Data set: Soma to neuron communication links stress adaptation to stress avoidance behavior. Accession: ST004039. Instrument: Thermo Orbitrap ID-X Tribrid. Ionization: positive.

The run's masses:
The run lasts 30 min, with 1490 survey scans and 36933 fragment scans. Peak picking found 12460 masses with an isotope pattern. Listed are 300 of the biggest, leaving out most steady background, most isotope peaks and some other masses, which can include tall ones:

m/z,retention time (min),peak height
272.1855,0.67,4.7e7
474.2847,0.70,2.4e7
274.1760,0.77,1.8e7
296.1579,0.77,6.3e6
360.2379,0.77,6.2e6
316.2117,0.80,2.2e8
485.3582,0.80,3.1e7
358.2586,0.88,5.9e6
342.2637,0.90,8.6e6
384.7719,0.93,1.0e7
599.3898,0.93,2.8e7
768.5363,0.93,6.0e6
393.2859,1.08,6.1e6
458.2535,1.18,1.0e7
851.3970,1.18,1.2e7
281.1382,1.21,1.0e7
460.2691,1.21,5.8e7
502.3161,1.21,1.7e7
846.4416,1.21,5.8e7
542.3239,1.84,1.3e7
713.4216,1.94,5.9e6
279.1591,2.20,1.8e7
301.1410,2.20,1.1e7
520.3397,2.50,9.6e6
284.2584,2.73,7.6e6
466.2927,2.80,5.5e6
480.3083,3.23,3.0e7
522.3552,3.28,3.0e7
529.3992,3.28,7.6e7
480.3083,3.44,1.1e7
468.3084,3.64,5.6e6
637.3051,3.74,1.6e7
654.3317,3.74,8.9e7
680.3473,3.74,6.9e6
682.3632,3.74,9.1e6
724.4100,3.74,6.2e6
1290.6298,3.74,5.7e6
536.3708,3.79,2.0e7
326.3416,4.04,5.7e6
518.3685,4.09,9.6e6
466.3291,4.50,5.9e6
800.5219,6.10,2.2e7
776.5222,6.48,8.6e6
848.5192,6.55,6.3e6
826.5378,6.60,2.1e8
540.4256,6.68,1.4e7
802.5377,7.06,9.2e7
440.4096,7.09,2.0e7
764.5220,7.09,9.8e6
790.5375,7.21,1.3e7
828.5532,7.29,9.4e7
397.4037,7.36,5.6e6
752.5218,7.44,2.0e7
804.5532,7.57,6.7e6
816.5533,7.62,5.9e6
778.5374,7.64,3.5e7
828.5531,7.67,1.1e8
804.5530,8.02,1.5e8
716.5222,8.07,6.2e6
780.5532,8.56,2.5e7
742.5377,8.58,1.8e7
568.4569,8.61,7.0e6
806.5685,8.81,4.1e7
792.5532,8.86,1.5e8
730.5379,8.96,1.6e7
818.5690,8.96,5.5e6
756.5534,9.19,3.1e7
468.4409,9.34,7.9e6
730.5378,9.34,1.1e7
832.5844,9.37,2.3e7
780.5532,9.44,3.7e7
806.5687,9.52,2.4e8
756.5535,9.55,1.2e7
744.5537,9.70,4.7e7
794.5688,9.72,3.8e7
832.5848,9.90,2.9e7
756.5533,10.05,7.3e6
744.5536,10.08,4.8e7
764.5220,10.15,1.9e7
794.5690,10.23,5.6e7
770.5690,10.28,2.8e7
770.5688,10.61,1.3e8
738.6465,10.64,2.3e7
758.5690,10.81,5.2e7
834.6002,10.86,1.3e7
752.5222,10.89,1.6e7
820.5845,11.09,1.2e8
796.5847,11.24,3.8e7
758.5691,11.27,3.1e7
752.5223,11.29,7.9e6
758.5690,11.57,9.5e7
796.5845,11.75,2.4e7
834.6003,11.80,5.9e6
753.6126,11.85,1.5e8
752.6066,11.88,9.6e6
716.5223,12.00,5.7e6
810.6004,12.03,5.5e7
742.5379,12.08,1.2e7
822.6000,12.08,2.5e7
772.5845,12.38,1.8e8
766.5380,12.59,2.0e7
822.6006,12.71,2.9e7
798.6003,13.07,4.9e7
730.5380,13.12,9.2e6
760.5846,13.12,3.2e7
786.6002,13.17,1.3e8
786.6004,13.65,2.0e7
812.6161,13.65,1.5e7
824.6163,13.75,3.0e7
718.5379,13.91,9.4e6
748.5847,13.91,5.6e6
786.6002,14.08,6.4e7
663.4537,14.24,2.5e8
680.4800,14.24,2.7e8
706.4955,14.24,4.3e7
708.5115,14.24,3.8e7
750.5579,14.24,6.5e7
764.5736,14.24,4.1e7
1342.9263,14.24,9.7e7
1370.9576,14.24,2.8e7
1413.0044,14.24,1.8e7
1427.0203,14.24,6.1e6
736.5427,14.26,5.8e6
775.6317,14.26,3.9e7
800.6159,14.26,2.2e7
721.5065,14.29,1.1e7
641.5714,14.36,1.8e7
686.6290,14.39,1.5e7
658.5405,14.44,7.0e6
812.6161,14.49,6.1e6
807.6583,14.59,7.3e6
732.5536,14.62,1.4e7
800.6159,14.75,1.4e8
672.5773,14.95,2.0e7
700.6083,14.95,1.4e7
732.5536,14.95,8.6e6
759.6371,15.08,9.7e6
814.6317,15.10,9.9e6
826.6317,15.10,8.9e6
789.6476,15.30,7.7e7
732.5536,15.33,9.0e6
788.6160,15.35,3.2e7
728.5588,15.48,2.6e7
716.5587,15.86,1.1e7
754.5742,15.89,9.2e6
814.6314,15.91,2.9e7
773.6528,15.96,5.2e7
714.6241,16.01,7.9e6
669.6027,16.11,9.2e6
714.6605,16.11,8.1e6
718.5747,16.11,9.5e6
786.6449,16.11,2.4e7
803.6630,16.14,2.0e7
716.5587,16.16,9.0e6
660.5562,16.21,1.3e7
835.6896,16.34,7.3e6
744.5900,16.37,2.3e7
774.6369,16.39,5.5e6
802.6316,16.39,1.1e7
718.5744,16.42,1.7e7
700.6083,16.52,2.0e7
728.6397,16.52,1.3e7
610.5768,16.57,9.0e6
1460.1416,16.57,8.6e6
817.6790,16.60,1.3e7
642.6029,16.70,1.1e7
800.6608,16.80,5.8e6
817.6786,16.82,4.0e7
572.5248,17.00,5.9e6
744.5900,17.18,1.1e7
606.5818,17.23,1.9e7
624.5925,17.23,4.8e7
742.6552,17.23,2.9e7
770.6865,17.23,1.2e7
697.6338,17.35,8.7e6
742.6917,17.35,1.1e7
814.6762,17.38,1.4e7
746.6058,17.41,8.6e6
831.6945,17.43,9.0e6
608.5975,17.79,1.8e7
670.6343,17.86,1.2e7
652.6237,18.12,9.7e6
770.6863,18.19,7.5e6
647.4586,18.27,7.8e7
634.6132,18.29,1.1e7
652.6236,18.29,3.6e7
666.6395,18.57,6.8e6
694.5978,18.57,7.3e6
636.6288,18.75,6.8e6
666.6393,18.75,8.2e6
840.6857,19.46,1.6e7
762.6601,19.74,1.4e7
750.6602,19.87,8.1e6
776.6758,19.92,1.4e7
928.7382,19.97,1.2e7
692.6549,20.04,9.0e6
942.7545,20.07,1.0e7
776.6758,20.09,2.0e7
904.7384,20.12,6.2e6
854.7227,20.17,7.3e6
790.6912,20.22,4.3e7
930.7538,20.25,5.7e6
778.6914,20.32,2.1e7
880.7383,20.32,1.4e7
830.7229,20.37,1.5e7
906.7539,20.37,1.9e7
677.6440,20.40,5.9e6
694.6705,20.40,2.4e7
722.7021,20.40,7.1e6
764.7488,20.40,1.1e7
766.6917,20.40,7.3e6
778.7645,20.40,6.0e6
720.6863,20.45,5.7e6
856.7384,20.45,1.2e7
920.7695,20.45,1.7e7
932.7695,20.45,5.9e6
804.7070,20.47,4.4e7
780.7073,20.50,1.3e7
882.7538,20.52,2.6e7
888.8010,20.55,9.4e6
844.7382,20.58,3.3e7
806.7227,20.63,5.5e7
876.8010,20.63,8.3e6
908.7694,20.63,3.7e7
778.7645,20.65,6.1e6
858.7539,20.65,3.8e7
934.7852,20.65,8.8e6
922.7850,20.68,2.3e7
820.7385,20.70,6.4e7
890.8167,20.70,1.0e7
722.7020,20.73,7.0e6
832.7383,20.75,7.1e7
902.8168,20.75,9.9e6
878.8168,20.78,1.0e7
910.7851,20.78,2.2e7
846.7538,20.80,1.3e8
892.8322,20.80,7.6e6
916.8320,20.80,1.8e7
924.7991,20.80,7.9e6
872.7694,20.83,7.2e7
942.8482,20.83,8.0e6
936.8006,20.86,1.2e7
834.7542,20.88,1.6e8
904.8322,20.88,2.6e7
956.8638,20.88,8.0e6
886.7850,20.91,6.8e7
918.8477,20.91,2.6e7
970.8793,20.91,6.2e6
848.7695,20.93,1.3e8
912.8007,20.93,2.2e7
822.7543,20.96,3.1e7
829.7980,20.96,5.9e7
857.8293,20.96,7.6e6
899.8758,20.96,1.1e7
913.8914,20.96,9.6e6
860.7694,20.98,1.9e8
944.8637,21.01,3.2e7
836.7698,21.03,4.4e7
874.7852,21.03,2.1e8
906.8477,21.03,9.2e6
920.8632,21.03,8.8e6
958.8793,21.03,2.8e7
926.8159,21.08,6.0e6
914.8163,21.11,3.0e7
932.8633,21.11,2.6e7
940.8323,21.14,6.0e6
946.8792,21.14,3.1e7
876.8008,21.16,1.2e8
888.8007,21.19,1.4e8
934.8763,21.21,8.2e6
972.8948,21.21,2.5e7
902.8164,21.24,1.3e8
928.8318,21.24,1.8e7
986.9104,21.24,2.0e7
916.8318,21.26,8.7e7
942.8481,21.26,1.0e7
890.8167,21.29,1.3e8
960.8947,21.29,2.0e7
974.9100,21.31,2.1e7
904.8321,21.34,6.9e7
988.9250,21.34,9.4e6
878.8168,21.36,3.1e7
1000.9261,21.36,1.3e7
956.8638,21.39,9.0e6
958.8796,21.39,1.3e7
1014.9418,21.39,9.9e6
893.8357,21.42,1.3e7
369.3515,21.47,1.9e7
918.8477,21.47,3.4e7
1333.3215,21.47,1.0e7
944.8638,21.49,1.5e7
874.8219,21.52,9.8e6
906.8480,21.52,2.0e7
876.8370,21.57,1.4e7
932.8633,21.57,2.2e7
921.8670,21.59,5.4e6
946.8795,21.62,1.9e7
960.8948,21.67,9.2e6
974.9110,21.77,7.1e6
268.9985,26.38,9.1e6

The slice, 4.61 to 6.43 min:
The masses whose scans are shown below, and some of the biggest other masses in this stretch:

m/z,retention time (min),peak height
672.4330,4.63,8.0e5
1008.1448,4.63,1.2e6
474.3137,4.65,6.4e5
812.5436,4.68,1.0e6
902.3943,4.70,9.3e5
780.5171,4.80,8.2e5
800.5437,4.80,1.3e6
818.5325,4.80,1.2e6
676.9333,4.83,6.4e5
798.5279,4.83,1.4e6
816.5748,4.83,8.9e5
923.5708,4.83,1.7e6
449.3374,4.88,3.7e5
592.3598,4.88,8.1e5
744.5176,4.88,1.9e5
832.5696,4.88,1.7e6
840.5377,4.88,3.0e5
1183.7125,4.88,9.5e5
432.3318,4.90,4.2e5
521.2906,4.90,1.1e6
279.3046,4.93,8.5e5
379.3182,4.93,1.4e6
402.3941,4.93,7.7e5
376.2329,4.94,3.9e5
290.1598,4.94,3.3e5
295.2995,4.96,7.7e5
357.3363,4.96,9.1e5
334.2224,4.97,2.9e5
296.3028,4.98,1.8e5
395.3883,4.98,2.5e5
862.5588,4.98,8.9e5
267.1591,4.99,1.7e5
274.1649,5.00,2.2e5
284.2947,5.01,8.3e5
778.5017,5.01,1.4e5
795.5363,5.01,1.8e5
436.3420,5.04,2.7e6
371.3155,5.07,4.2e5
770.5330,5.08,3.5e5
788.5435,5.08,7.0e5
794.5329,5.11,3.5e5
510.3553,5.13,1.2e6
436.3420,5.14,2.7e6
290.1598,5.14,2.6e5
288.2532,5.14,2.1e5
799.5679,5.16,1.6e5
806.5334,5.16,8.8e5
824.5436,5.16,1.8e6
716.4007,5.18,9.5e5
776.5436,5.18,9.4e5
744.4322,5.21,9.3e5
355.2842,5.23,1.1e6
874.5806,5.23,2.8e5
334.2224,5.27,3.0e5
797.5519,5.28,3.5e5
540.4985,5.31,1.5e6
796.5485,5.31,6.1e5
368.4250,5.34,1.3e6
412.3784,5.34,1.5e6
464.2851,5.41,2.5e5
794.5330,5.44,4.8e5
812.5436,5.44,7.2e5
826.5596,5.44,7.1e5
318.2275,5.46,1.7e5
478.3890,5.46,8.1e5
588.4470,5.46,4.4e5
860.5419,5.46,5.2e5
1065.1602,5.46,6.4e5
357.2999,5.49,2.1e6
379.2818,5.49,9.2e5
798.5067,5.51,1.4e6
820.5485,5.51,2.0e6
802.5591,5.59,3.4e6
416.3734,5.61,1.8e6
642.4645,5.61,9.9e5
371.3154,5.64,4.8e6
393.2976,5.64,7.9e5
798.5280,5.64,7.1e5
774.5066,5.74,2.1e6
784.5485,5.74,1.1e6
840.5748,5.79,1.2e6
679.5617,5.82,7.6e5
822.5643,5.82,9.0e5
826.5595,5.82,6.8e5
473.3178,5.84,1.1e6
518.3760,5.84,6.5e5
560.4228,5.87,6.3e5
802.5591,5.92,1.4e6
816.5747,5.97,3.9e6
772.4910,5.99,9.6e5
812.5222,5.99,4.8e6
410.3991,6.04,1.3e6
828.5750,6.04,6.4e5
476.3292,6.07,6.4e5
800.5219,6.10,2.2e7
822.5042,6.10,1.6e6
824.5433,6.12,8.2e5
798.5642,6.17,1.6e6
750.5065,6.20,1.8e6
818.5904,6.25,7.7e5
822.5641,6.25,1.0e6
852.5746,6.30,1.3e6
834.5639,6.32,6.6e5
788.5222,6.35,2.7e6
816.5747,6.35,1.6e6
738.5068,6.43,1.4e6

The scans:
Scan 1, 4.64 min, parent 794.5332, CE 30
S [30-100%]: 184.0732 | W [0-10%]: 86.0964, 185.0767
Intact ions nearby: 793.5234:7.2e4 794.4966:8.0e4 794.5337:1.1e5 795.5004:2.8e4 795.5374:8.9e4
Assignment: Probably PC 36:6;O, C44H76NO9P, as [M+H]+.

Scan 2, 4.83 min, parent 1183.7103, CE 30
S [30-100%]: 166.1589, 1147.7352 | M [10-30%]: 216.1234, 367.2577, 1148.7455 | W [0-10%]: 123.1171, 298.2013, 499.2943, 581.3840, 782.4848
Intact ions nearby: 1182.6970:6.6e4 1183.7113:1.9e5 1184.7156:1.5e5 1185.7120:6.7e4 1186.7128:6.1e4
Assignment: Fragments with one fitting formula: 166.1589 C11H20N+, 123.1171 C9H15+. Formula: undetermined. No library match.

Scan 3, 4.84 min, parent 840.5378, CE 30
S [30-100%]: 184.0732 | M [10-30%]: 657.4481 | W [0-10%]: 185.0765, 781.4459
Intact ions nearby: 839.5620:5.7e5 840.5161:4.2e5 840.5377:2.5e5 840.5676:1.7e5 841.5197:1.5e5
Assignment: Tentative composition C45H79NO11P+. This ion alone may not settle the call. The spectrum may be mixed.

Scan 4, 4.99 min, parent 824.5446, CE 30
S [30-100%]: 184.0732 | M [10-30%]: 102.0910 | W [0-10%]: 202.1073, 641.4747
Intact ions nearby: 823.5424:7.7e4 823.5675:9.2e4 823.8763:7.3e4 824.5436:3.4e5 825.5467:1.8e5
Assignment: Ion formula C45H79NO10P+; adduct and structure open.

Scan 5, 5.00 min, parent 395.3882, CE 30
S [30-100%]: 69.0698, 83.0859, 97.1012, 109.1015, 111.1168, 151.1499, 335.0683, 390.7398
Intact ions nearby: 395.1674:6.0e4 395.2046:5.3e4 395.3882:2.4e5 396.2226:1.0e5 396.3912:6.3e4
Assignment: Ion formula C26H51O2+; adduct and structure open.

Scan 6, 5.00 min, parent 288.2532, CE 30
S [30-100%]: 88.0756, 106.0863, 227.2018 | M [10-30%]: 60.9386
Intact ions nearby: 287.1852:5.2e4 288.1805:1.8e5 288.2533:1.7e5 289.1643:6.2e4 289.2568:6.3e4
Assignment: [M+H]+ of C16H33NO3: Lauryl diethanolamide, CCCCCCCCCCCC(=O)N(CCO)CCO, or an isomer much like it. Likely class: Fatty Acyls.
Candidates for C16H33NO3 [M+H]+, with the chance of each:
  Lauryl diethanolamide, CCCCCCCCCCCC(=O)N(CCO)CCO (16%)
  other (84%)

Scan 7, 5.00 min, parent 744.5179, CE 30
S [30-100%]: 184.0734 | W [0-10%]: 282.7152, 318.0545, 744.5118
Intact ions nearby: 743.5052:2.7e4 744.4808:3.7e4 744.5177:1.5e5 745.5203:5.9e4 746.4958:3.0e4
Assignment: Probably PC 32:3;O, C40H74NO9P, as [M+H]+.

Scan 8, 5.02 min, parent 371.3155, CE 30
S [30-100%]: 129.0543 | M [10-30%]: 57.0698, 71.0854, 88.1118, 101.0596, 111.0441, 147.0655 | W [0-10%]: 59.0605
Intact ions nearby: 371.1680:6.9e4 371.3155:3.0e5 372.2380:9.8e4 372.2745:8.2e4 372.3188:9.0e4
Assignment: Putatively Di(2-ethylhexyl) adipate (C22H42O4, [M+H]+): CCCCC(CC)COC(=O)CCCCC(=O)OCC(CC)CCCC. Belongs to Lipids and lipid-like molecules > Fatty Acyls.

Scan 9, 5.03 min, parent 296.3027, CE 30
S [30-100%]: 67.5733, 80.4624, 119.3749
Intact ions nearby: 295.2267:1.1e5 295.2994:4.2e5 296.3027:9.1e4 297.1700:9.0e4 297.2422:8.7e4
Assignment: Tentative composition C20H39O+. What was isolated is the M+1 isotope of that ion.

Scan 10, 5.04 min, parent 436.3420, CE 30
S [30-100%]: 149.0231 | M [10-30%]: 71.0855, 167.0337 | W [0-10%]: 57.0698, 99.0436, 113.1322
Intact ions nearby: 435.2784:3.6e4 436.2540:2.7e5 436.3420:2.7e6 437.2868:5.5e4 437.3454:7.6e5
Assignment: Likely formula C26H42O4 ([M+NH4]+, ion C26H46NO4+). Likely class: Benzene and substituted derivatives.

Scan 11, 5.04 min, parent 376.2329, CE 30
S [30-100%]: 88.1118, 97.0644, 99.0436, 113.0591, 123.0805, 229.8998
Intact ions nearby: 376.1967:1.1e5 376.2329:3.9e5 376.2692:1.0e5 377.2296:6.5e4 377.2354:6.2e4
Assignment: Tentative composition C18H34NO7+.

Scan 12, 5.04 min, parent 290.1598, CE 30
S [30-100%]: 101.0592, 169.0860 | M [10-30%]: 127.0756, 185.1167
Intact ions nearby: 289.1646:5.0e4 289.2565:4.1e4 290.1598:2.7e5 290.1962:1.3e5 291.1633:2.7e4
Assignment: Ion formula C13H24NO6+; adduct and structure open.

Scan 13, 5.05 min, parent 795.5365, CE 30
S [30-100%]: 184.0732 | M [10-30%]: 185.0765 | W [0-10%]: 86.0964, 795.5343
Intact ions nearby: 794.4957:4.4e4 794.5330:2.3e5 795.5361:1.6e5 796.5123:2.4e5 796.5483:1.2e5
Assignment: Tentatively the lipid PC 36:6;O (C44H76NO9P, [M+H]+). What was isolated is the M+1 isotope of that ion.

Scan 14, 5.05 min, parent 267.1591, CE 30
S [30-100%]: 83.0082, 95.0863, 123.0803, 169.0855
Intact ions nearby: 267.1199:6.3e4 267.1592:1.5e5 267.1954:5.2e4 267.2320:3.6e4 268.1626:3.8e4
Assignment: Ion formula C15H23O4+; adduct and structure open.
Candidates for C15H22O4 [M+H]+, with the chance of each:
  CCC(C)(C)C(=O)OC1C2CC3C1OC(=O)C3(C)C2 (30%)
  Trichodermarin A, CC1=CC23OC4CC(O)C(C)(C4(CO)O2)C3(C)CC1 (6%)
  dicyclopropyl cycloheptane-1,1-dicarboxylate, O=C(OC1CC1)C1(C(=O)OC2CC2)CCCCCC1 (4%)
  other (60%)

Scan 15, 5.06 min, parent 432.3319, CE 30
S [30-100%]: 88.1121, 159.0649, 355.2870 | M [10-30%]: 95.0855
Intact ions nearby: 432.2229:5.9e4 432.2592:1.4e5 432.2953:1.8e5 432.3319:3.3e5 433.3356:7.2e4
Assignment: Ion formula C23H46NO6+; adduct and structure open.

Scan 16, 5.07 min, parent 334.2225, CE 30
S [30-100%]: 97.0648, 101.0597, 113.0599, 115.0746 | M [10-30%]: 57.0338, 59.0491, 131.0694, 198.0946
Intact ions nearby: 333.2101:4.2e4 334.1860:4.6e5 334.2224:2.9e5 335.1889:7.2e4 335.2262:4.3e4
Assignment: Ion formula C16H32NO6+; adduct and structure open.

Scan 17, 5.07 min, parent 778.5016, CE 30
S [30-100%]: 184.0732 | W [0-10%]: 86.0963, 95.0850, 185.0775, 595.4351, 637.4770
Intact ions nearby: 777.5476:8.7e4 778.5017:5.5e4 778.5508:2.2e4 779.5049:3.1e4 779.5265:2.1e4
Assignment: Probably PS O-37:7, C43H72NO9P, as [M+H]+. This scan alone may not settle the call.

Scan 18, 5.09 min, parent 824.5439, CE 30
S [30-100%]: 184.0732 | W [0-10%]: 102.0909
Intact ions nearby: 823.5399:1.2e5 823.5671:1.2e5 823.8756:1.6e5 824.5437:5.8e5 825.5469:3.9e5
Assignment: Ion formula C45H79NO10P+; adduct and structure open.

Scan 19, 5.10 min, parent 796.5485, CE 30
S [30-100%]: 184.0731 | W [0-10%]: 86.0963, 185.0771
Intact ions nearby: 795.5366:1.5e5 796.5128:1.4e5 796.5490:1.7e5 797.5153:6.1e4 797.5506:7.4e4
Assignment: Likely formula C44H78NO9P ([M+H]+, ion C44H79NO9P+). Likely class: Glycerophospholipids.

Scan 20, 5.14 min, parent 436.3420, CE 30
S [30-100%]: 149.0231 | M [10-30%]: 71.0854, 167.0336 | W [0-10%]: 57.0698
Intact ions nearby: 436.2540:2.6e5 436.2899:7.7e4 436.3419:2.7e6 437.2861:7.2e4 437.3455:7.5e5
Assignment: Likely formula C26H42O4 ([M+NH4]+, ion C26H46NO4+). Likely class: Benzene and substituted derivatives.

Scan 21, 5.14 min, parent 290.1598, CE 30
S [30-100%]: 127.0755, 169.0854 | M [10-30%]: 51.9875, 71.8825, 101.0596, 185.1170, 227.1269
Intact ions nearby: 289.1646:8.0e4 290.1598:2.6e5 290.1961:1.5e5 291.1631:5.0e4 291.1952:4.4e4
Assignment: Likely formula C13H20O6 ([M+NH4]+, ion C13H24NO6+).

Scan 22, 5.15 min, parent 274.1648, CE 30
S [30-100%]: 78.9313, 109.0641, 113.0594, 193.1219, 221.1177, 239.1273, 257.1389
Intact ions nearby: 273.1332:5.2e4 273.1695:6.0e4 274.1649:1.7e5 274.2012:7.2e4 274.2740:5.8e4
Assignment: Likely formula C13H20O5 ([M+NH4]+, ion C13H24NO5+).

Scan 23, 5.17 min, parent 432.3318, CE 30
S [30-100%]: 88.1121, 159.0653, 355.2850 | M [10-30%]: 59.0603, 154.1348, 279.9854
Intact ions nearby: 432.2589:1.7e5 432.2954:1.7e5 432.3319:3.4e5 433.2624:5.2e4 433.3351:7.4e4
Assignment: Ion formula C23H46NO6+; adduct and structure open.

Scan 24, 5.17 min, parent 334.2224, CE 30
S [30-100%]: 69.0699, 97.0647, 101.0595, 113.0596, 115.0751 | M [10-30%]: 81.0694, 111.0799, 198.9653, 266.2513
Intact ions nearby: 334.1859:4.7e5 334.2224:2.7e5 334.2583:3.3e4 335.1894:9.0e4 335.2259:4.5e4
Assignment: Ion formula C16H32NO6+; adduct and structure open.

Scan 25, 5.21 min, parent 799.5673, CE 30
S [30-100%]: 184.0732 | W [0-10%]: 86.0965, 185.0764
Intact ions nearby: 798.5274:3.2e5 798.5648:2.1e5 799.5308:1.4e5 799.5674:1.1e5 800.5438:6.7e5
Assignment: Probably PC 36:4;O, C44H80NO9P, as [M+H]+. What was isolated is the M+1 isotope of that ion. The spectrum may be mixed.

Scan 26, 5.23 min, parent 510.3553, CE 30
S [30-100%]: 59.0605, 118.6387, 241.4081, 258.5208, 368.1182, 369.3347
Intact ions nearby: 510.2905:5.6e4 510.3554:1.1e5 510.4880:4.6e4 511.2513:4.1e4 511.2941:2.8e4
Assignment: Losses from the precursor: C2H8NO4P to 369.3347. Ion formula C25H53NO7P+; adduct and structure open. Some main peaks are unassigned, so the spectrum may be mixed. The spectrum may be mixed.

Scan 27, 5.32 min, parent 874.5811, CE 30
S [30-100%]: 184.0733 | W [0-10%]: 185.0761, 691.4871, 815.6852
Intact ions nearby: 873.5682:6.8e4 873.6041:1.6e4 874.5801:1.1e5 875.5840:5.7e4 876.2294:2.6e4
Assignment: Tentatively CCCCCCCCC=CCCCCCCCC(=O)OCC(COP(=O)([O-])OCC[N+](C)(C)C)OC(=O)CCCCC(=O)CC1C(O)CC(O)C1C=CC(O)CCCCC or a related isomer (C46H84NO12P, [M+H]+).

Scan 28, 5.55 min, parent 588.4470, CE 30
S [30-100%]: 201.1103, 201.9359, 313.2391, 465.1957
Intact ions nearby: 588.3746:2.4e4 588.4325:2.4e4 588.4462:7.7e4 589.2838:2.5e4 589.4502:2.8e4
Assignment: Ion formula C32H62NO8+; adduct and structure open. This scan alone may not settle the call. The spectrum may be mixed.

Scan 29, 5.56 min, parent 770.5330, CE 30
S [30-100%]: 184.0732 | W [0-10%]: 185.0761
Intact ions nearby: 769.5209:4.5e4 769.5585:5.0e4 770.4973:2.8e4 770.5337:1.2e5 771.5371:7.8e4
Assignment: Tentatively the lipid PC 34:4;O (C42H76NO9P, [M+H]+).

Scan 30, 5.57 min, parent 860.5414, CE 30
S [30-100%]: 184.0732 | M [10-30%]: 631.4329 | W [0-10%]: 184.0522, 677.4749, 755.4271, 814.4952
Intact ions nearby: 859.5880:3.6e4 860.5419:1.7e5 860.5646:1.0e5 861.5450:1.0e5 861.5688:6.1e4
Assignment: Tentative composition C46H80NNaO10P+. This ion alone may not settle the call.

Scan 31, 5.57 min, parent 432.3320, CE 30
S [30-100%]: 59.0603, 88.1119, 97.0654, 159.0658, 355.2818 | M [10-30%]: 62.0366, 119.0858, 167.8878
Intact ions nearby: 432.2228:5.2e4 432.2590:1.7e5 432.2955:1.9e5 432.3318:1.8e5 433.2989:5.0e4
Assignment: Ion formula C23H46NO6+; adduct and structure open. This scan alone may not settle the call. The spectrum may be mixed.

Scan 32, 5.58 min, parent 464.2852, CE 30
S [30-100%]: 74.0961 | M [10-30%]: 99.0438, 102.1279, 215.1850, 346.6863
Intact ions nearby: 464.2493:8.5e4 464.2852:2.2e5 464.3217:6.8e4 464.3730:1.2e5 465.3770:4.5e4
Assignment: Tentative composition C22H42NO9+. This ion alone may not settle the call. The spectrum may be mixed.

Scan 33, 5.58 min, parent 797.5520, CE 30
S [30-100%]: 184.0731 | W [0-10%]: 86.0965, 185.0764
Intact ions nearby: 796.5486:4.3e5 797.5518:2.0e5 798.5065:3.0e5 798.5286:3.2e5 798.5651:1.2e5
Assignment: Probably PC 36:5;O, C44H78NO9P, as [M+H]+. What was isolated is the M+1 isotope of that ion.

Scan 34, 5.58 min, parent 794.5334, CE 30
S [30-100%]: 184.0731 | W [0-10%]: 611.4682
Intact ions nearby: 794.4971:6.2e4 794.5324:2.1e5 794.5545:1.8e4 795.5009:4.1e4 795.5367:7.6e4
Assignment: Probably PC 36:6;O, C44H76NO9P, as [M+H]+.

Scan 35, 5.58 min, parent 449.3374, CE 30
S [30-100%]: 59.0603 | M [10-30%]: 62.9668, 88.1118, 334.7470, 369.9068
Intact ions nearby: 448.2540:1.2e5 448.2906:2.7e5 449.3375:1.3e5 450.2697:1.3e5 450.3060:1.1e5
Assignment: Tentative composition C26H45N2O4+. This scan alone may not settle the call. The spectrum may be mixed.

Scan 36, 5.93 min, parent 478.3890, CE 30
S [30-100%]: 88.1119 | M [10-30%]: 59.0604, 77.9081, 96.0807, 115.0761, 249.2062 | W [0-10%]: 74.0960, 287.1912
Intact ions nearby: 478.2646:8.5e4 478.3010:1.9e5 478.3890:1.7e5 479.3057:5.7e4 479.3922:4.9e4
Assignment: Tentative composition C29H52NO4+. The spectrum may be mixed.

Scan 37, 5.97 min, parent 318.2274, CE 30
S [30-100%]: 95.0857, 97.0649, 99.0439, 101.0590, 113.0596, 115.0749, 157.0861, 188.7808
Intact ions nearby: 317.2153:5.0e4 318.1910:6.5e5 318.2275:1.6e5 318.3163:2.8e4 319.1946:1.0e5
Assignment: Tentative composition C16H32NO5+. The spectrum may be mixed.

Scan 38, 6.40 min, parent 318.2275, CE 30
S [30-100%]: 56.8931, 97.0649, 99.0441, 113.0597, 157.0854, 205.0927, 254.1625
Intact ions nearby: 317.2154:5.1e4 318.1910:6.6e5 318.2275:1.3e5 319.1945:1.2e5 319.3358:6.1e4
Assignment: Tentative composition C16H32NO5+. The spectrum may be mixed.

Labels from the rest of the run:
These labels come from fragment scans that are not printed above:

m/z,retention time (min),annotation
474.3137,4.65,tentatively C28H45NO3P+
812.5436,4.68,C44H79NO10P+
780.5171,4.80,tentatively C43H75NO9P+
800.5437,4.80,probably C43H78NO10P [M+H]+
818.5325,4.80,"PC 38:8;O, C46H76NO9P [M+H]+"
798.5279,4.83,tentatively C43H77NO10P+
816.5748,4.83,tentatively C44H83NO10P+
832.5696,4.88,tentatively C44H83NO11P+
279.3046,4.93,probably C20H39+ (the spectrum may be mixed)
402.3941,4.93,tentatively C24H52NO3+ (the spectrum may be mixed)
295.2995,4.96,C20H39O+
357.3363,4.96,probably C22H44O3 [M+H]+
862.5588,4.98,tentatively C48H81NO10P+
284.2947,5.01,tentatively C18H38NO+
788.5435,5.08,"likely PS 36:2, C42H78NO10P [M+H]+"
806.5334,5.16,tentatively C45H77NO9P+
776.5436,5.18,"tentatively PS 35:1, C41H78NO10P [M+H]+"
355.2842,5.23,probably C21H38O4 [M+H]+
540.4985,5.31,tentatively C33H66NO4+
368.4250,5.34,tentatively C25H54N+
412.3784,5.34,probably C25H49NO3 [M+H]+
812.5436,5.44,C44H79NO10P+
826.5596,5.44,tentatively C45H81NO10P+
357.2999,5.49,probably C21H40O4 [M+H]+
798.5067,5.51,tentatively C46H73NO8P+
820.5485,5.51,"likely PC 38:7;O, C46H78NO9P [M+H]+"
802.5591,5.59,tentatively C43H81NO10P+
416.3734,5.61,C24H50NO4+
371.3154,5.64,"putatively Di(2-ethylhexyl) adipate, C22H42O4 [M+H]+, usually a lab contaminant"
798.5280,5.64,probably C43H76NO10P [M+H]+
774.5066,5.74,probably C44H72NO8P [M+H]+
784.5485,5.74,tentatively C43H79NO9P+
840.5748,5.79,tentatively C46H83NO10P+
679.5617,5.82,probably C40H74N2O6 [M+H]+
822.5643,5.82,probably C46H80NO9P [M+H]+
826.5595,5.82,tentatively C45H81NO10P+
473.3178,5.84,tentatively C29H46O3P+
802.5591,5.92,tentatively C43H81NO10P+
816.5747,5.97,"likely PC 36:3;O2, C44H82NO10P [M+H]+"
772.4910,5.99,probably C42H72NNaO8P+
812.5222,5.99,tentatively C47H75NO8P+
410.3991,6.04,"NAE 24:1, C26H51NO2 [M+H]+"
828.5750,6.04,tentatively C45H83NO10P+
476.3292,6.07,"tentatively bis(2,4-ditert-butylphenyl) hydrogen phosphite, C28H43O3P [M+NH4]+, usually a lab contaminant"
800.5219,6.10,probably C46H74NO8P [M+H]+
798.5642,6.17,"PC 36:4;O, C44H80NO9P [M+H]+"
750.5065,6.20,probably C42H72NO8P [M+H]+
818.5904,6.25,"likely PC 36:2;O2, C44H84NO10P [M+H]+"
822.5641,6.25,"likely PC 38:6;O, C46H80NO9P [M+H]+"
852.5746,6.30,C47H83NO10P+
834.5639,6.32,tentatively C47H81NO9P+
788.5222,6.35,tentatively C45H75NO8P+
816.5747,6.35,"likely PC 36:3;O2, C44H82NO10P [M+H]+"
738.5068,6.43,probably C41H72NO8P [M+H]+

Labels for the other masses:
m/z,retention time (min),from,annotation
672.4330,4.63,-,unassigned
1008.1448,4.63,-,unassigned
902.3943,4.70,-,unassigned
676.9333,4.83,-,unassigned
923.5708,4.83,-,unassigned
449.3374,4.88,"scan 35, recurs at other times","tentatively C26H45N2O4+ (the spectrum may be mixed) (perhaps background, or a peak's tail)"
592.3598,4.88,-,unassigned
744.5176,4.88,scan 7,"likely PC 32:3;O, C40H74NO9P [M+H]+"
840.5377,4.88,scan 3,tentatively C45H79NO11P+ (the spectrum may be mixed)
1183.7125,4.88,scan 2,unassigned
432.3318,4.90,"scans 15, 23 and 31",C23H46NO6+
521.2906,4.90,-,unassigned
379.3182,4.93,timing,probably [M+Na]+ of the molecule that gives 357.3363 (C22H44O3)
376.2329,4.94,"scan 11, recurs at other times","tentatively C18H34NO7+ (perhaps background, or a peak's tail)"
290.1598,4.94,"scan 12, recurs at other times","C13H24NO6+ (perhaps background, or a peak's tail)"
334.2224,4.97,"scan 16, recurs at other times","C16H32NO6+ (perhaps background, or a peak's tail)"
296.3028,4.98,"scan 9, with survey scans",probably an isotope peak of 295.2995
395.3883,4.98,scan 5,C26H51O2+
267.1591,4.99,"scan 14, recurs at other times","C15H23O4+ (perhaps background, or a peak's tail)"
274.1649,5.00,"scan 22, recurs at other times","probably C13H20O5 [M+NH4]+ (perhaps background, or a peak's tail)"
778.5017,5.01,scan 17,"likely PS O-37:7, C43H72NO9P [M+H]+"
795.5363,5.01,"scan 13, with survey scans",probably an isotope peak of 794.5329
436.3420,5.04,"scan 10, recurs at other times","probably C26H42O4 [M+NH4]+ (perhaps background, or a peak's tail)"
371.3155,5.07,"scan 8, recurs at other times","putatively Di(2-ethylhexyl) adipate, C22H42O4 [M+H]+, usually a lab contaminant (perhaps background, or a peak's tail)"
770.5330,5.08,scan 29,"tentatively PC 34:4;O, C42H76NO9P [M+H]+"
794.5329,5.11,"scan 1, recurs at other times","likely PC 36:6;O, C44H76NO9P [M+H]+ (perhaps background, or a peak's tail)"
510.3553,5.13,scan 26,probably C25H53NO7P+ (the spectrum may be mixed)
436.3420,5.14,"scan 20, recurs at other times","probably C26H42O4 [M+NH4]+ (perhaps background, or a peak's tail)"
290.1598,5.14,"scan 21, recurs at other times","probably C13H20O6 [M+NH4]+ (perhaps background, or a peak's tail)"
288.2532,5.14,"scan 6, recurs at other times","Lauryl diethanolamide or an isomer, C16H33NO3 [M+H]+, usually a lab contaminant (perhaps background, or a peak's tail)"
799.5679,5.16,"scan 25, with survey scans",probably an isotope peak of 798.5649
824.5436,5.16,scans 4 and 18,C45H79NO10P+
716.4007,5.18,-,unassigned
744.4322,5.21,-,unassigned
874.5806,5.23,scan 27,"tentatively CCCCCCCCC=CCCCCCCCC(=O)OCC(COP(=O)([O-])OCC[N+](C)(C)C)OC(=O)CCCCC(=O)CC1C(O)CC(O)C1C=CC(O)CCCCC or an isomer, C46H84NO12P [M+H]+"
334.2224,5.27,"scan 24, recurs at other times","C16H32NO6+ (perhaps background, or a peak's tail)"
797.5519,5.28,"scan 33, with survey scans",probably an isotope peak of 796.5485
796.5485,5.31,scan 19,probably C44H78NO9P [M+H]+
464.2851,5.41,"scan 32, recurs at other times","tentatively C22H42NO9+ (the spectrum may be mixed) (perhaps background, or a peak's tail)"
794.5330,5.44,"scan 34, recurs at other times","likely PC 36:6;O, C44H76NO9P [M+H]+ (perhaps background, or a peak's tail)"
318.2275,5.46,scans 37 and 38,tentatively C16H32NO5+ (the spectrum may be mixed)
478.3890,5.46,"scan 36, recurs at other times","tentatively C29H52NO4+ (the spectrum may be mixed) (perhaps background, or a peak's tail)"
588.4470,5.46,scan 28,probably C32H62NO8+ (the spectrum may be mixed)
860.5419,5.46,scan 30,tentatively C46H80NNaO10P+
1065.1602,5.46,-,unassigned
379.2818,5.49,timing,probably [M+Na]+ of the molecule that gives 357.2999 (C21H40O4)
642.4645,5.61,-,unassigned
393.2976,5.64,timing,"probably [M+Na]+ of the molecule that gives 371.3154 (putatively Di(2-ethylhexyl) adipate), usually a lab contaminant"
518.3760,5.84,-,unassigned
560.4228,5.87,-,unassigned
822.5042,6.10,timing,probably [M+Na]+ of the molecule that gives 800.5219 (C46H74NO8P)
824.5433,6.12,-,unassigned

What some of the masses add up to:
- At 4.96 min, 2 masses probably come from one molecule, C22H44O3: 357.3363 [M+H]+ and 379.3182 [M+Na]+.
- At 5.49 min, 2 masses probably come from one molecule, C21H40O4: 357.2999 [M+H]+ and 379.2818 [M+Na]+.
- At 5.64 min, 2 masses probably come from one molecule, putatively Di(2-ethylhexyl) adipate (C22H42O4), usually a lab contaminant: 371.3154 [M+H]+ and 393.2976 [M+Na]+.
- At 6.10 min, 2 masses probably come from one molecule, C46H74NO8P: 800.5219 [M+H]+ and 822.5042 [M+Na]+.